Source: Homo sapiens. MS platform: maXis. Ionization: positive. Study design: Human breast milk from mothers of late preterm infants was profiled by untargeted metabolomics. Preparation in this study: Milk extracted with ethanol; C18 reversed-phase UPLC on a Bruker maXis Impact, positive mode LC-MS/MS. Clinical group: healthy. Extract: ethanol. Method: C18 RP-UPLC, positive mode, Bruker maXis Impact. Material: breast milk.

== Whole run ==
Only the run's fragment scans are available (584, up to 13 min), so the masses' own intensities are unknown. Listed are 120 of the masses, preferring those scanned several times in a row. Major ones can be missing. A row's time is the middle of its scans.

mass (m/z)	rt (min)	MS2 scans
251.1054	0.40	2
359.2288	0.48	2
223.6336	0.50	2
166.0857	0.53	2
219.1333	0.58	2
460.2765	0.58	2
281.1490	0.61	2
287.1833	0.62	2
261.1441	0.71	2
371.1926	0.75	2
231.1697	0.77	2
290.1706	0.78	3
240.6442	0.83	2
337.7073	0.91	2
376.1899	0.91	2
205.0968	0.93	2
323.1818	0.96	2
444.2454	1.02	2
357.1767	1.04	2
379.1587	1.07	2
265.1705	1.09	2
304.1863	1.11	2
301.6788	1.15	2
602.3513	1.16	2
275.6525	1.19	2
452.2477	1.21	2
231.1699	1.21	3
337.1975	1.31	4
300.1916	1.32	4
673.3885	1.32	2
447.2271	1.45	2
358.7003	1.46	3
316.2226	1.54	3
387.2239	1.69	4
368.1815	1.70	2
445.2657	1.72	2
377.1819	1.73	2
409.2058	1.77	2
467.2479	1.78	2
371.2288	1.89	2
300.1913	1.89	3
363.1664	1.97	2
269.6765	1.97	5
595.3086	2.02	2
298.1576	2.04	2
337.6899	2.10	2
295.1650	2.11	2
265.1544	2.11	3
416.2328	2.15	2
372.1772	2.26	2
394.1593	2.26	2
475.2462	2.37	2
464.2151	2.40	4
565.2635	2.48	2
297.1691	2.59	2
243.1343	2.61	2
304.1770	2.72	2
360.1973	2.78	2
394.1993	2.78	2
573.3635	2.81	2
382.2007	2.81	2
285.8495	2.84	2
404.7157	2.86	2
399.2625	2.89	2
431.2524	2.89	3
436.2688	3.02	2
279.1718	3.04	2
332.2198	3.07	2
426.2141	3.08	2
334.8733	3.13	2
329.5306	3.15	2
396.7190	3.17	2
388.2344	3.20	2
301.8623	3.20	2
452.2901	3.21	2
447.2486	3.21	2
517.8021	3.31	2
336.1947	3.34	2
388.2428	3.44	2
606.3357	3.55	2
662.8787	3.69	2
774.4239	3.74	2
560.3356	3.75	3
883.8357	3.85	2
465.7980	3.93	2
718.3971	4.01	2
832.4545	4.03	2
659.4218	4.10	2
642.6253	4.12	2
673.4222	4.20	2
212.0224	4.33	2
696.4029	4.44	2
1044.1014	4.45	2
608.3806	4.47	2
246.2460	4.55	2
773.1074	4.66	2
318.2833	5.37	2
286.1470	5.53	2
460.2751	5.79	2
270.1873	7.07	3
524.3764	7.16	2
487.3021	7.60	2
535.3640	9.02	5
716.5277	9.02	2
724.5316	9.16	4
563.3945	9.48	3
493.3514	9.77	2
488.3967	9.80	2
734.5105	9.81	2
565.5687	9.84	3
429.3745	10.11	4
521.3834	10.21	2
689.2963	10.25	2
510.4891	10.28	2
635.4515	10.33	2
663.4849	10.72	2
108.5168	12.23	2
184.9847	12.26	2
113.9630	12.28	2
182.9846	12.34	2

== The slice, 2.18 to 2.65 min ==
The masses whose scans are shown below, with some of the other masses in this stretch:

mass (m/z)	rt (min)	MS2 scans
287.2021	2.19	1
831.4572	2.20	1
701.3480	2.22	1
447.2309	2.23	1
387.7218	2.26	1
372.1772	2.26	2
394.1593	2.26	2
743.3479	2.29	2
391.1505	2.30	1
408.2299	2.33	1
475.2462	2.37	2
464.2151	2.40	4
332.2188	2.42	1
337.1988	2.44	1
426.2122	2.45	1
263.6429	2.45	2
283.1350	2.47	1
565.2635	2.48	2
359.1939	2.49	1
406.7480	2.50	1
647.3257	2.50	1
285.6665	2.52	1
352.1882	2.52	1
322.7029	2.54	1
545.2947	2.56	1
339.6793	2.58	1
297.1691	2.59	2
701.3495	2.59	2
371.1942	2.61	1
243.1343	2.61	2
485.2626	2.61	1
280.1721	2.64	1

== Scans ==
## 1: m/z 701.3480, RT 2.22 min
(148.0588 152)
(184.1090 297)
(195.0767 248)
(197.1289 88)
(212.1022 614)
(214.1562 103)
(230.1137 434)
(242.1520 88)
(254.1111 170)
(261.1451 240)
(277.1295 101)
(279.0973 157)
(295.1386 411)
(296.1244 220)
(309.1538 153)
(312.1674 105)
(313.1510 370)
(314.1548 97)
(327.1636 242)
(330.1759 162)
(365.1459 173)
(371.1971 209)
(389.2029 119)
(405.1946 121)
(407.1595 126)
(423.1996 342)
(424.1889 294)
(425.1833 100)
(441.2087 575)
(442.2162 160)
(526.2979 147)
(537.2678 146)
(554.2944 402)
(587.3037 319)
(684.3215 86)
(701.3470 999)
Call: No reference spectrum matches. Ranked ion formulas (unconfirmed): C33H53N2O14+, score 0.25. Neutral losses: NH3 to 684.3215.

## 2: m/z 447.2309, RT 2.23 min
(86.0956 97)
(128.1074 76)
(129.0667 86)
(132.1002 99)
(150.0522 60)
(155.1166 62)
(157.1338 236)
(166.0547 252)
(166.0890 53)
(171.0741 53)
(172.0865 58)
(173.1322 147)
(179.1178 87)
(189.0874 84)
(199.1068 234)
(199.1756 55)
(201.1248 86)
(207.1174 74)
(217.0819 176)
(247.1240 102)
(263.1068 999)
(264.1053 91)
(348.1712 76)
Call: Tentative composition C19H35N4O6S+. Estimated probability 0.81. Class: Polypeptides.
Assigned peaks:
  86.0956 C5H12N+
  128.1074 C7H14NO+
  129.0667 C5H9N2O2+
  155.1166 C8H15N2O+
  157.1338 C8H17N2O+
  166.0890 C6H16NO2S+
  172.0865 C10H10N3+
  173.1322 C13H17+
  179.1178 C10H15N2O+
  189.0874 C7H13N2O4+
  199.1068 C9H15N2O3+
  217.0819 C8H13N2O5+
  263.1068 C10H19N2O4S+
  348.1712 C18H26N3O2S+

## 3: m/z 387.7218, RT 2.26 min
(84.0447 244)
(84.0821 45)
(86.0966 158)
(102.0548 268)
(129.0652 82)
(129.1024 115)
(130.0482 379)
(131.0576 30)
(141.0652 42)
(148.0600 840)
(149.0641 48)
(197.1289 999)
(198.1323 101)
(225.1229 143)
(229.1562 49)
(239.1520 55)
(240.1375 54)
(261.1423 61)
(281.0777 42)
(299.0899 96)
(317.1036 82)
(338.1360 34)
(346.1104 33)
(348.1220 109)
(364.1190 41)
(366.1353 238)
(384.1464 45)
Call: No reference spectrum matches. No formula scored well. By mass alone: 102.0548 C4H8NO2+, 86.0966 C5H12N+, 84.0447 C4H6NO+.

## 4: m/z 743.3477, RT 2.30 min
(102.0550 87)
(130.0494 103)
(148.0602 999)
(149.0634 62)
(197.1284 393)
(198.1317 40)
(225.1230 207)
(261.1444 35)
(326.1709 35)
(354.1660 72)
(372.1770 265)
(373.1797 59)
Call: Tentative composition C32H51N6O14+. This ion alone may not settle the call. Estimated probability 0.69.
Assigned peaks:
  102.0550 C4H8NO2+
  130.0494 C5H8NO3+
  197.1284 C10H17N2O2+
  225.1230 C11H17N2O3+

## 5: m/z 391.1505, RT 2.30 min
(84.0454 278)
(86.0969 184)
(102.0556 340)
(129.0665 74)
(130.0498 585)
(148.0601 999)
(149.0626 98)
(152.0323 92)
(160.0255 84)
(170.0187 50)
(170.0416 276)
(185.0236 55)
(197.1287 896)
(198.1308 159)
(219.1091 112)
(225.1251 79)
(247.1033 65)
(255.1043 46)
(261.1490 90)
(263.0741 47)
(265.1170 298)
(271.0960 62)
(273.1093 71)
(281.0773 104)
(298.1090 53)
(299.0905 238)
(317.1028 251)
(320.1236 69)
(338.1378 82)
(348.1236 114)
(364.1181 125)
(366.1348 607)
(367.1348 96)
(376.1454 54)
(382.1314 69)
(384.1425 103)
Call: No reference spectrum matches. No formula scored well. By mass alone: 130.0498 C5H8NO3+, 102.0556 C4H8NO2+, 86.0969 C5H12N+, 84.0454 C4H6NO+.

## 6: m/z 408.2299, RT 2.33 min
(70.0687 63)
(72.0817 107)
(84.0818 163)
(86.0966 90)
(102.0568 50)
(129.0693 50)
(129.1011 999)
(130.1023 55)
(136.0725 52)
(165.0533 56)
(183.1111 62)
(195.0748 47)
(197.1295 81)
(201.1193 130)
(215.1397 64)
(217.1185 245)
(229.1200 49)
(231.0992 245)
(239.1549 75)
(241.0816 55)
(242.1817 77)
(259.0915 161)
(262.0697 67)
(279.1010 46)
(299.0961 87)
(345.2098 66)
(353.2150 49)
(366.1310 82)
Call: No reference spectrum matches. No formula scored well. By mass alone: 86.0966 C5H12N+, 84.0818 C5H10N+, 72.0817 C4H10N+.

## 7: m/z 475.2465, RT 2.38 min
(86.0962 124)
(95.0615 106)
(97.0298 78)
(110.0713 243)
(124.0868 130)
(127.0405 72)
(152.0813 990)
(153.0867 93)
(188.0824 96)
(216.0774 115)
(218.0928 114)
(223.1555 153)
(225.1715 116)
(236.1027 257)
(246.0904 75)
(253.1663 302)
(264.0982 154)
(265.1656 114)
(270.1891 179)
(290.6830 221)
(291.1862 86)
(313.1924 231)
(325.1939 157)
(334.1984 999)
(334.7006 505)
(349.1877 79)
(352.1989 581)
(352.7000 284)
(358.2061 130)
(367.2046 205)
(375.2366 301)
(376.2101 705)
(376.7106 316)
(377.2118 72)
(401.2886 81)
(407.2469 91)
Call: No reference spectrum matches. No formula scored well. Neutral losses: C6H10O5 to 313.1924. By mass alone: 95.0615 C5H7N2+, 86.0962 C5H12N+.

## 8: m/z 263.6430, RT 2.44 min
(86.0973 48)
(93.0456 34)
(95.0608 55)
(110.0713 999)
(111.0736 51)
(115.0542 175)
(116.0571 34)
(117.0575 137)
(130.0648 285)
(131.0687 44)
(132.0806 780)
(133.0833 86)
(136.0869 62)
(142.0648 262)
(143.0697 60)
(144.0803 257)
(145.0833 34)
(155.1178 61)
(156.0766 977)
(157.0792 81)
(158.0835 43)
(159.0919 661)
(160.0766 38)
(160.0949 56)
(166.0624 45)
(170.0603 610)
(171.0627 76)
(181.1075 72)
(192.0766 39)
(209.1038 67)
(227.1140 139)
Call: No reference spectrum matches. No formula scored well.

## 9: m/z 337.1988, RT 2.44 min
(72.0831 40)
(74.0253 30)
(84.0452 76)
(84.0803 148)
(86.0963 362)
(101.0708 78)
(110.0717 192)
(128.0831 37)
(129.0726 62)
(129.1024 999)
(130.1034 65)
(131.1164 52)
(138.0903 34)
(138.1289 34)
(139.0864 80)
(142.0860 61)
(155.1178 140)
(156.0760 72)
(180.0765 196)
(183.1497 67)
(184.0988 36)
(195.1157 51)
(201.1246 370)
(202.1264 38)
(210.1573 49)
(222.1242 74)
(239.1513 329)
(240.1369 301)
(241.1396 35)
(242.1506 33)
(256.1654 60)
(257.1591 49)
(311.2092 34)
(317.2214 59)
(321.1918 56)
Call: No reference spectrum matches. No formula scored well. By mass alone: 101.0708 C4H9N2O+, 86.0963 C5H12N+, 84.0803 C5H10N+, 84.0452 C4H6NO+.

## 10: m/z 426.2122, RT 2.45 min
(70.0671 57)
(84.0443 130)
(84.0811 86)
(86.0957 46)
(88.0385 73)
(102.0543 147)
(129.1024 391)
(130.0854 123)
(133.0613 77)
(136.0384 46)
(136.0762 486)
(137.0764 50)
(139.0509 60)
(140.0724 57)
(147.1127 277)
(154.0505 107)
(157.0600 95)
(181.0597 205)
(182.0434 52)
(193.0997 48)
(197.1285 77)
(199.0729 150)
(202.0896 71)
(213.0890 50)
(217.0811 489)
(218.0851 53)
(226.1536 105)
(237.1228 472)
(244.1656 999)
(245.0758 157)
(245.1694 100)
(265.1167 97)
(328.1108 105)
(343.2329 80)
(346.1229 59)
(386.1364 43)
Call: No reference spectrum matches. No formula scored well. By mass alone: 102.0543 C4H8NO2+, 88.0385 C3H6NO2+, 84.0811 C5H10N+, 84.0443 C4H6NO+.

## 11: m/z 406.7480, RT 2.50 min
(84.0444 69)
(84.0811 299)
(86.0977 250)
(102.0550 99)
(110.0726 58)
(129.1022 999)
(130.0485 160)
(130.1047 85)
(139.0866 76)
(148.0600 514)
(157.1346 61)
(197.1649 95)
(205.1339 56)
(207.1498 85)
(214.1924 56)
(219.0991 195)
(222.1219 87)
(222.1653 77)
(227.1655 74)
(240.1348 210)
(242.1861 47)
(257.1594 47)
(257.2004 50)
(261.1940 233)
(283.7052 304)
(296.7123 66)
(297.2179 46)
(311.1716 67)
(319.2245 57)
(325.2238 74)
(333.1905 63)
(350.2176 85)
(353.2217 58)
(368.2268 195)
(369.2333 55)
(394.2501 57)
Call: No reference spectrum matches. No formula scored well. By mass alone: 157.1346 C8H17N2O+, 102.0550 C4H8NO2+, 86.0977 C5H12N+, 84.0811 C5H10N+, 84.0444 C4H6NO+.

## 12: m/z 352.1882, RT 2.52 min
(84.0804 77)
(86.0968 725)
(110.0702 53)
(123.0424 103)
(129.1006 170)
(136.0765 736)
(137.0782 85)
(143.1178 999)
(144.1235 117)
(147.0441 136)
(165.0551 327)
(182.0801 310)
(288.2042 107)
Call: Ion C17H26N3O5+, likely [M+H]+ of C17H25N3O5; structure open. Estimated probability 0.97.
Chance of each structure for C17H25N3O5 [M+H]+:
  Gly-Leu-Tyr, CC(C)CC(NC(=O)CN)C(=O)NC(Cc1ccc(O)cc1)C(=O)O (0.20)
  Gly-Ile-Tyr, CCC(C)C(NC(=O)CN)C(=O)NC(Cc1ccc(O)cc1)C(=O)O (0.12)
  something else (0.68)
Assigned peaks:
  84.0804 C5H10N+
  86.0968 C5H12N+
  110.0702 C5H8N3+
  136.0765 C8H10NO+
  143.1178 C7H15N2O+
  147.0441 C9H7O2+
  165.0551 C9H9O3+
  182.0801 C9H12NO3+

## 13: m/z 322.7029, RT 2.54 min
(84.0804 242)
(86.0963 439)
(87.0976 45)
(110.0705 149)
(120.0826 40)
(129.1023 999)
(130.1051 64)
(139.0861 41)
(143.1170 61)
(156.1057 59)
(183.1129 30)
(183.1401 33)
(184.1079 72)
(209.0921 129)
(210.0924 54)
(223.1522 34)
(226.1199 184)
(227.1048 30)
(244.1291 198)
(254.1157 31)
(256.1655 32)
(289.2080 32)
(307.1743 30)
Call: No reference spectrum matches. No formula scored well. By mass alone: 86.0963 C5H12N+, 84.0804 C5H10N+.

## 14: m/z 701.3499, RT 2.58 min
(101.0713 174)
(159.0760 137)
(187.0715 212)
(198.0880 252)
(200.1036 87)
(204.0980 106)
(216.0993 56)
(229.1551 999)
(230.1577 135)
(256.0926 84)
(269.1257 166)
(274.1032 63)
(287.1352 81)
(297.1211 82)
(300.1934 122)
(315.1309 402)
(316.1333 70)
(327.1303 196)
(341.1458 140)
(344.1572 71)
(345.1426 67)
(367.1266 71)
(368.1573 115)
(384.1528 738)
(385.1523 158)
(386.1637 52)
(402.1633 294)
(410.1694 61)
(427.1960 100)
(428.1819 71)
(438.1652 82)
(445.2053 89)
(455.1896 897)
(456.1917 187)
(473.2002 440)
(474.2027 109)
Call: Ion C29H49N8O12+, likely [M+H]+ of C29H48N8O12; structure open. Estimated probability 0.89. Class: Polypeptides.
Chance of each structure for C29H48N8O12 [M+H]+:
  CC(C)CC(NC(=O)C1CCCN1C(=O)C(C)NC(=O)C(CO)NC(=O)C(CCC(N)=O)NC(=O)C(C)NC(=O)C(N)CC(=O)O)C(=O)O (0.30)
  something else (0.70)
Assigned peaks:
  101.0713 C4H9N2O+
  159.0760 C6H11N2O3+
  229.1551 C11H21N2O3+

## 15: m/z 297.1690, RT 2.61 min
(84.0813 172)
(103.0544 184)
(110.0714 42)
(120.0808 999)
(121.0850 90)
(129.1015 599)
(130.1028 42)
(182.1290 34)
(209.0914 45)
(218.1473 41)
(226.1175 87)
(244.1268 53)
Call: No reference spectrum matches. No formula scored well. By mass alone: 120.0808 C8H10N+, 103.0544 C8H7+, 84.0813 C5H10N+.

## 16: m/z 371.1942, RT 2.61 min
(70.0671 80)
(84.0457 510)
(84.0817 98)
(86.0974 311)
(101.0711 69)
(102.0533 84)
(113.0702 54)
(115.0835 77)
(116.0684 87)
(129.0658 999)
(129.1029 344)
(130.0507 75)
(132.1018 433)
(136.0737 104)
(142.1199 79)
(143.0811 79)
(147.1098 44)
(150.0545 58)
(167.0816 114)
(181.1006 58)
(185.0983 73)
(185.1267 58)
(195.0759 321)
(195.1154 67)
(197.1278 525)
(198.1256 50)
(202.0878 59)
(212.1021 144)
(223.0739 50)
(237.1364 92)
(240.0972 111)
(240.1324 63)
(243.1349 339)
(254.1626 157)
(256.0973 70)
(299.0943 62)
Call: Ion C16H27N4O6+, likely [M+H]+ of C16H26N4O6; structure open. Estimated probability 0.87.
Assigned peaks:
  84.0457 C4H6NO+
  84.0817 C5H10N+
  86.0974 C5H12N+
  101.0711 C4H9N2O+
  113.0702 C5H9N2O+
  129.0658 C5H9N2O2+
  130.0507 C5H8NO3+
  132.1018 C6H14NO2+
  143.0811 C6H11N2O2+
  150.0545 C8H8NO2+
  167.0816 C8H11N2O2+
  181.1006 C14H13+
  185.1267 C9H17N2O2+
  195.0759 C9H11N2O3+
  197.1278 C10H17N2O2+
  198.1256 C14H16N+
  212.1021 C9H14N3O3+
  240.0972 C10H14N3O4+
  240.1324 C11H18N3O3+
  243.1349 C11H19N2O4+
  256.0973 C15H14NO3+

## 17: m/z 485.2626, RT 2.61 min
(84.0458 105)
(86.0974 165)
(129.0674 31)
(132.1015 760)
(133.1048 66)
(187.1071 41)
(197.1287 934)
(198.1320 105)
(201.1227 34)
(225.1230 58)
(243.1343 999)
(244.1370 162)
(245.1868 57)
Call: Tentative composition C22H37N4O8+. Estimated probability 0.90. Class: Carboxylic acids and derivatives.
Assigned peaks:
  86.0974 C5H12N+
  132.1015 C6H14NO2+
  187.1071 C8H15N2O3+
  197.1287 C10H17N2O2+
  225.1230 C11H17N2O3+
  243.1343 C11H19N2O4+
  245.1868 C12H25N2O3+

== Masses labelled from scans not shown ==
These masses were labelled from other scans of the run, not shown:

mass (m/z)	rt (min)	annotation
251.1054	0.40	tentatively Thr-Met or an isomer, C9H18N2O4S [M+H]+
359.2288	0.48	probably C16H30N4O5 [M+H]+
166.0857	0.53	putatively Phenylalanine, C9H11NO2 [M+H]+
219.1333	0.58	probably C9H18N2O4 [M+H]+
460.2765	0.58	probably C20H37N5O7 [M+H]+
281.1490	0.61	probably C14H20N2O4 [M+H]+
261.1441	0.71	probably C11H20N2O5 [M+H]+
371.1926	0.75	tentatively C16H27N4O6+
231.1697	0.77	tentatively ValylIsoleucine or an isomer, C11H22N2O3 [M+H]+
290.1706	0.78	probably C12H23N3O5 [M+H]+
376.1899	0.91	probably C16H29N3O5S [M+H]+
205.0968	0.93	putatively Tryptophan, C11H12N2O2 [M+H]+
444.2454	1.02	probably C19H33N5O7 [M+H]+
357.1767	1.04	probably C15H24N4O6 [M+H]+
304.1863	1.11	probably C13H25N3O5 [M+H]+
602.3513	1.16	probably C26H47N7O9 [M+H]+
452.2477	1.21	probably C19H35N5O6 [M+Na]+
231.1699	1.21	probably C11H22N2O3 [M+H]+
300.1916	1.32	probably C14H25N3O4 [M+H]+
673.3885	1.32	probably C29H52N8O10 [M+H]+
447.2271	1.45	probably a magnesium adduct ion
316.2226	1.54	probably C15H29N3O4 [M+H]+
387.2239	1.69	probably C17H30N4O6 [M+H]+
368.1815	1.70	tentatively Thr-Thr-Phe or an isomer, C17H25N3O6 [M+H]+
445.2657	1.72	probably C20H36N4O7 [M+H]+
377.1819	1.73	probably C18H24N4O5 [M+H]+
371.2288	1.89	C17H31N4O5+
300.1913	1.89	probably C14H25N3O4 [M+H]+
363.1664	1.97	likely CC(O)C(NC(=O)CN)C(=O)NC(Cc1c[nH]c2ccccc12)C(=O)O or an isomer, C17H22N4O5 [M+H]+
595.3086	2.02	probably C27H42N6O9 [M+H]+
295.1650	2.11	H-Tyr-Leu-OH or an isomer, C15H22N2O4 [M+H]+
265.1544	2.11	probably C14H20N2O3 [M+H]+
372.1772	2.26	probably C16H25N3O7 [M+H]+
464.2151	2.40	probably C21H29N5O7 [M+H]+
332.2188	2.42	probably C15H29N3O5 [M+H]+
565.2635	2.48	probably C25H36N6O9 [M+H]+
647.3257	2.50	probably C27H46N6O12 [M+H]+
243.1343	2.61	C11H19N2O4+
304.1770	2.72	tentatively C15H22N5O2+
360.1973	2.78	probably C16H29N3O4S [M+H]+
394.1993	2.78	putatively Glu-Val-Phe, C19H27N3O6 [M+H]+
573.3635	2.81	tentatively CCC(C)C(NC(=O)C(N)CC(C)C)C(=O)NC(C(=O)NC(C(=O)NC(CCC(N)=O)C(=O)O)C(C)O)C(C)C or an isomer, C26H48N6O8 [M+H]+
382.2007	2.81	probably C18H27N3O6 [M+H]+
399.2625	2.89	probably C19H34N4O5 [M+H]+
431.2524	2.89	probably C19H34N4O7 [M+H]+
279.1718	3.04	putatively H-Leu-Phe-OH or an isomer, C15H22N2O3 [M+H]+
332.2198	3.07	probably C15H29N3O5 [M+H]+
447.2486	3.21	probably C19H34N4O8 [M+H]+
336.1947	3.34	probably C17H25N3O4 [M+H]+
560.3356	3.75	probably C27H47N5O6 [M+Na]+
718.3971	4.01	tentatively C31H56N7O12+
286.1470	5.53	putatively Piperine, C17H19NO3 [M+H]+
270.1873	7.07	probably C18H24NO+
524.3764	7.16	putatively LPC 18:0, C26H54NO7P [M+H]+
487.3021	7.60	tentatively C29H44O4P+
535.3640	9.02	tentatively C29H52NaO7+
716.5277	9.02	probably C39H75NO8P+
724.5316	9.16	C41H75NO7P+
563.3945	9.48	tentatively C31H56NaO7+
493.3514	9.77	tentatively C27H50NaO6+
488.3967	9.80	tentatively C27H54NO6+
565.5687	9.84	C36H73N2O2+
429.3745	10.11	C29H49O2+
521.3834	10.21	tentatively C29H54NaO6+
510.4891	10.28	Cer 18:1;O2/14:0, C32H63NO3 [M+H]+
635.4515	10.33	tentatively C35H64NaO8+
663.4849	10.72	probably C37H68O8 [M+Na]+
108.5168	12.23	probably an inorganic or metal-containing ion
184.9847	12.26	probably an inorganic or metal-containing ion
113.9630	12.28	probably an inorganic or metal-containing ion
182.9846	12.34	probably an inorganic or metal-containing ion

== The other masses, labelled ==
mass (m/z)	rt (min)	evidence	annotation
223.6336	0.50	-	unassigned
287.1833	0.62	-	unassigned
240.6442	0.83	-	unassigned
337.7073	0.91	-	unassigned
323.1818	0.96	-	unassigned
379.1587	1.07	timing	probably [M+Na]+ of the molecule that gives 357.1767 (C15H24N4O6)
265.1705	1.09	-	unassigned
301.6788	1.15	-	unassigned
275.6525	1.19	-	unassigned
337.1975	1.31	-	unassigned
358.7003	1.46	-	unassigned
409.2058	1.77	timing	probably [M+Na]+ of the molecule that gives 387.2239 (C17H30N4O6)
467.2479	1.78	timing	probably [M+Na]+ of the molecule that gives 445.2657 (C20H36N4O7)
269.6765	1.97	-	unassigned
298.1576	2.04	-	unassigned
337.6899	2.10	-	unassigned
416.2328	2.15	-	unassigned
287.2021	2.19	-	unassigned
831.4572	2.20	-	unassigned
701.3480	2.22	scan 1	unassigned
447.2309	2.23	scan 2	tentatively C19H35N4O6S+
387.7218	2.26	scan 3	unassigned
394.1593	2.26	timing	probably [M+Na]+ of the molecule that gives 372.1772 (C16H25N3O7)
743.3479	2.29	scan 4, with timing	probably [2M+H]+ of the molecule that gives 372.1772 (C16H25N3O7)
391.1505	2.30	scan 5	unassigned
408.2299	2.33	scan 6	unassigned
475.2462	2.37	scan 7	unassigned
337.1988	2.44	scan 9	unassigned
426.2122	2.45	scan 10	unassigned
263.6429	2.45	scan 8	unassigned
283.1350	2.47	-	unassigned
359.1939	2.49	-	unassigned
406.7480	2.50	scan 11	unassigned
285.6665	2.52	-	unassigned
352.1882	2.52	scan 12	probably C17H25N3O5 [M+H]+
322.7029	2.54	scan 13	unassigned
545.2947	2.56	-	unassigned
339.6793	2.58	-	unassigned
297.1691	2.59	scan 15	unassigned
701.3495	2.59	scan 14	probably C29H48N8O12 [M+H]+
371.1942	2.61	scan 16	probably C16H26N4O6 [M+H]+
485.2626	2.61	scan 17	tentatively C22H37N4O8+
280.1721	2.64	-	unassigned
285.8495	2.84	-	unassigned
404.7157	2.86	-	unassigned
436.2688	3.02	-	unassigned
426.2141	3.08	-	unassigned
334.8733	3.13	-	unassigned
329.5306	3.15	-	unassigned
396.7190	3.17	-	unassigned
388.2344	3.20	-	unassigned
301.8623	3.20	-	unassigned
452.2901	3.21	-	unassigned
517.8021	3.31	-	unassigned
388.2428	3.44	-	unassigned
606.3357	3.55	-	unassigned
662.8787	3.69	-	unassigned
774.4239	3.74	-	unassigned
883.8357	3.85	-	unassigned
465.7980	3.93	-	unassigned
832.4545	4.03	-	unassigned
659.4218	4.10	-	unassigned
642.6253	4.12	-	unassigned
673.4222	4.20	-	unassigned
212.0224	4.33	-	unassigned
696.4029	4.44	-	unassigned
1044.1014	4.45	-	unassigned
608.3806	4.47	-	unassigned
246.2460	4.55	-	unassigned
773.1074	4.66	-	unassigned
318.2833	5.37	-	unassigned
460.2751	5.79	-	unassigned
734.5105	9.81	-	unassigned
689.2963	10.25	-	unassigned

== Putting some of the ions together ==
- At 1.04 min, 2 masses probably come from one molecule, C15H24N4O6: 357.1767 [M+H]+ and 379.1587 [M+Na]+.
- At 1.69 min, 2 masses probably come from one molecule, C17H30N4O6: 387.2239 [M+H]+ and 409.2058 [M+Na]+.
- At 1.72 min, 2 masses probably come from one molecule, C20H36N4O7: 445.2657 [M+H]+ and 467.2479 [M+Na]+.
- At 2.26 min, 3 masses probably come from one molecule, C16H25N3O7: 372.1772 [M+H]+, 394.1593 [M+Na]+ and 743.3479 [2M+H]+.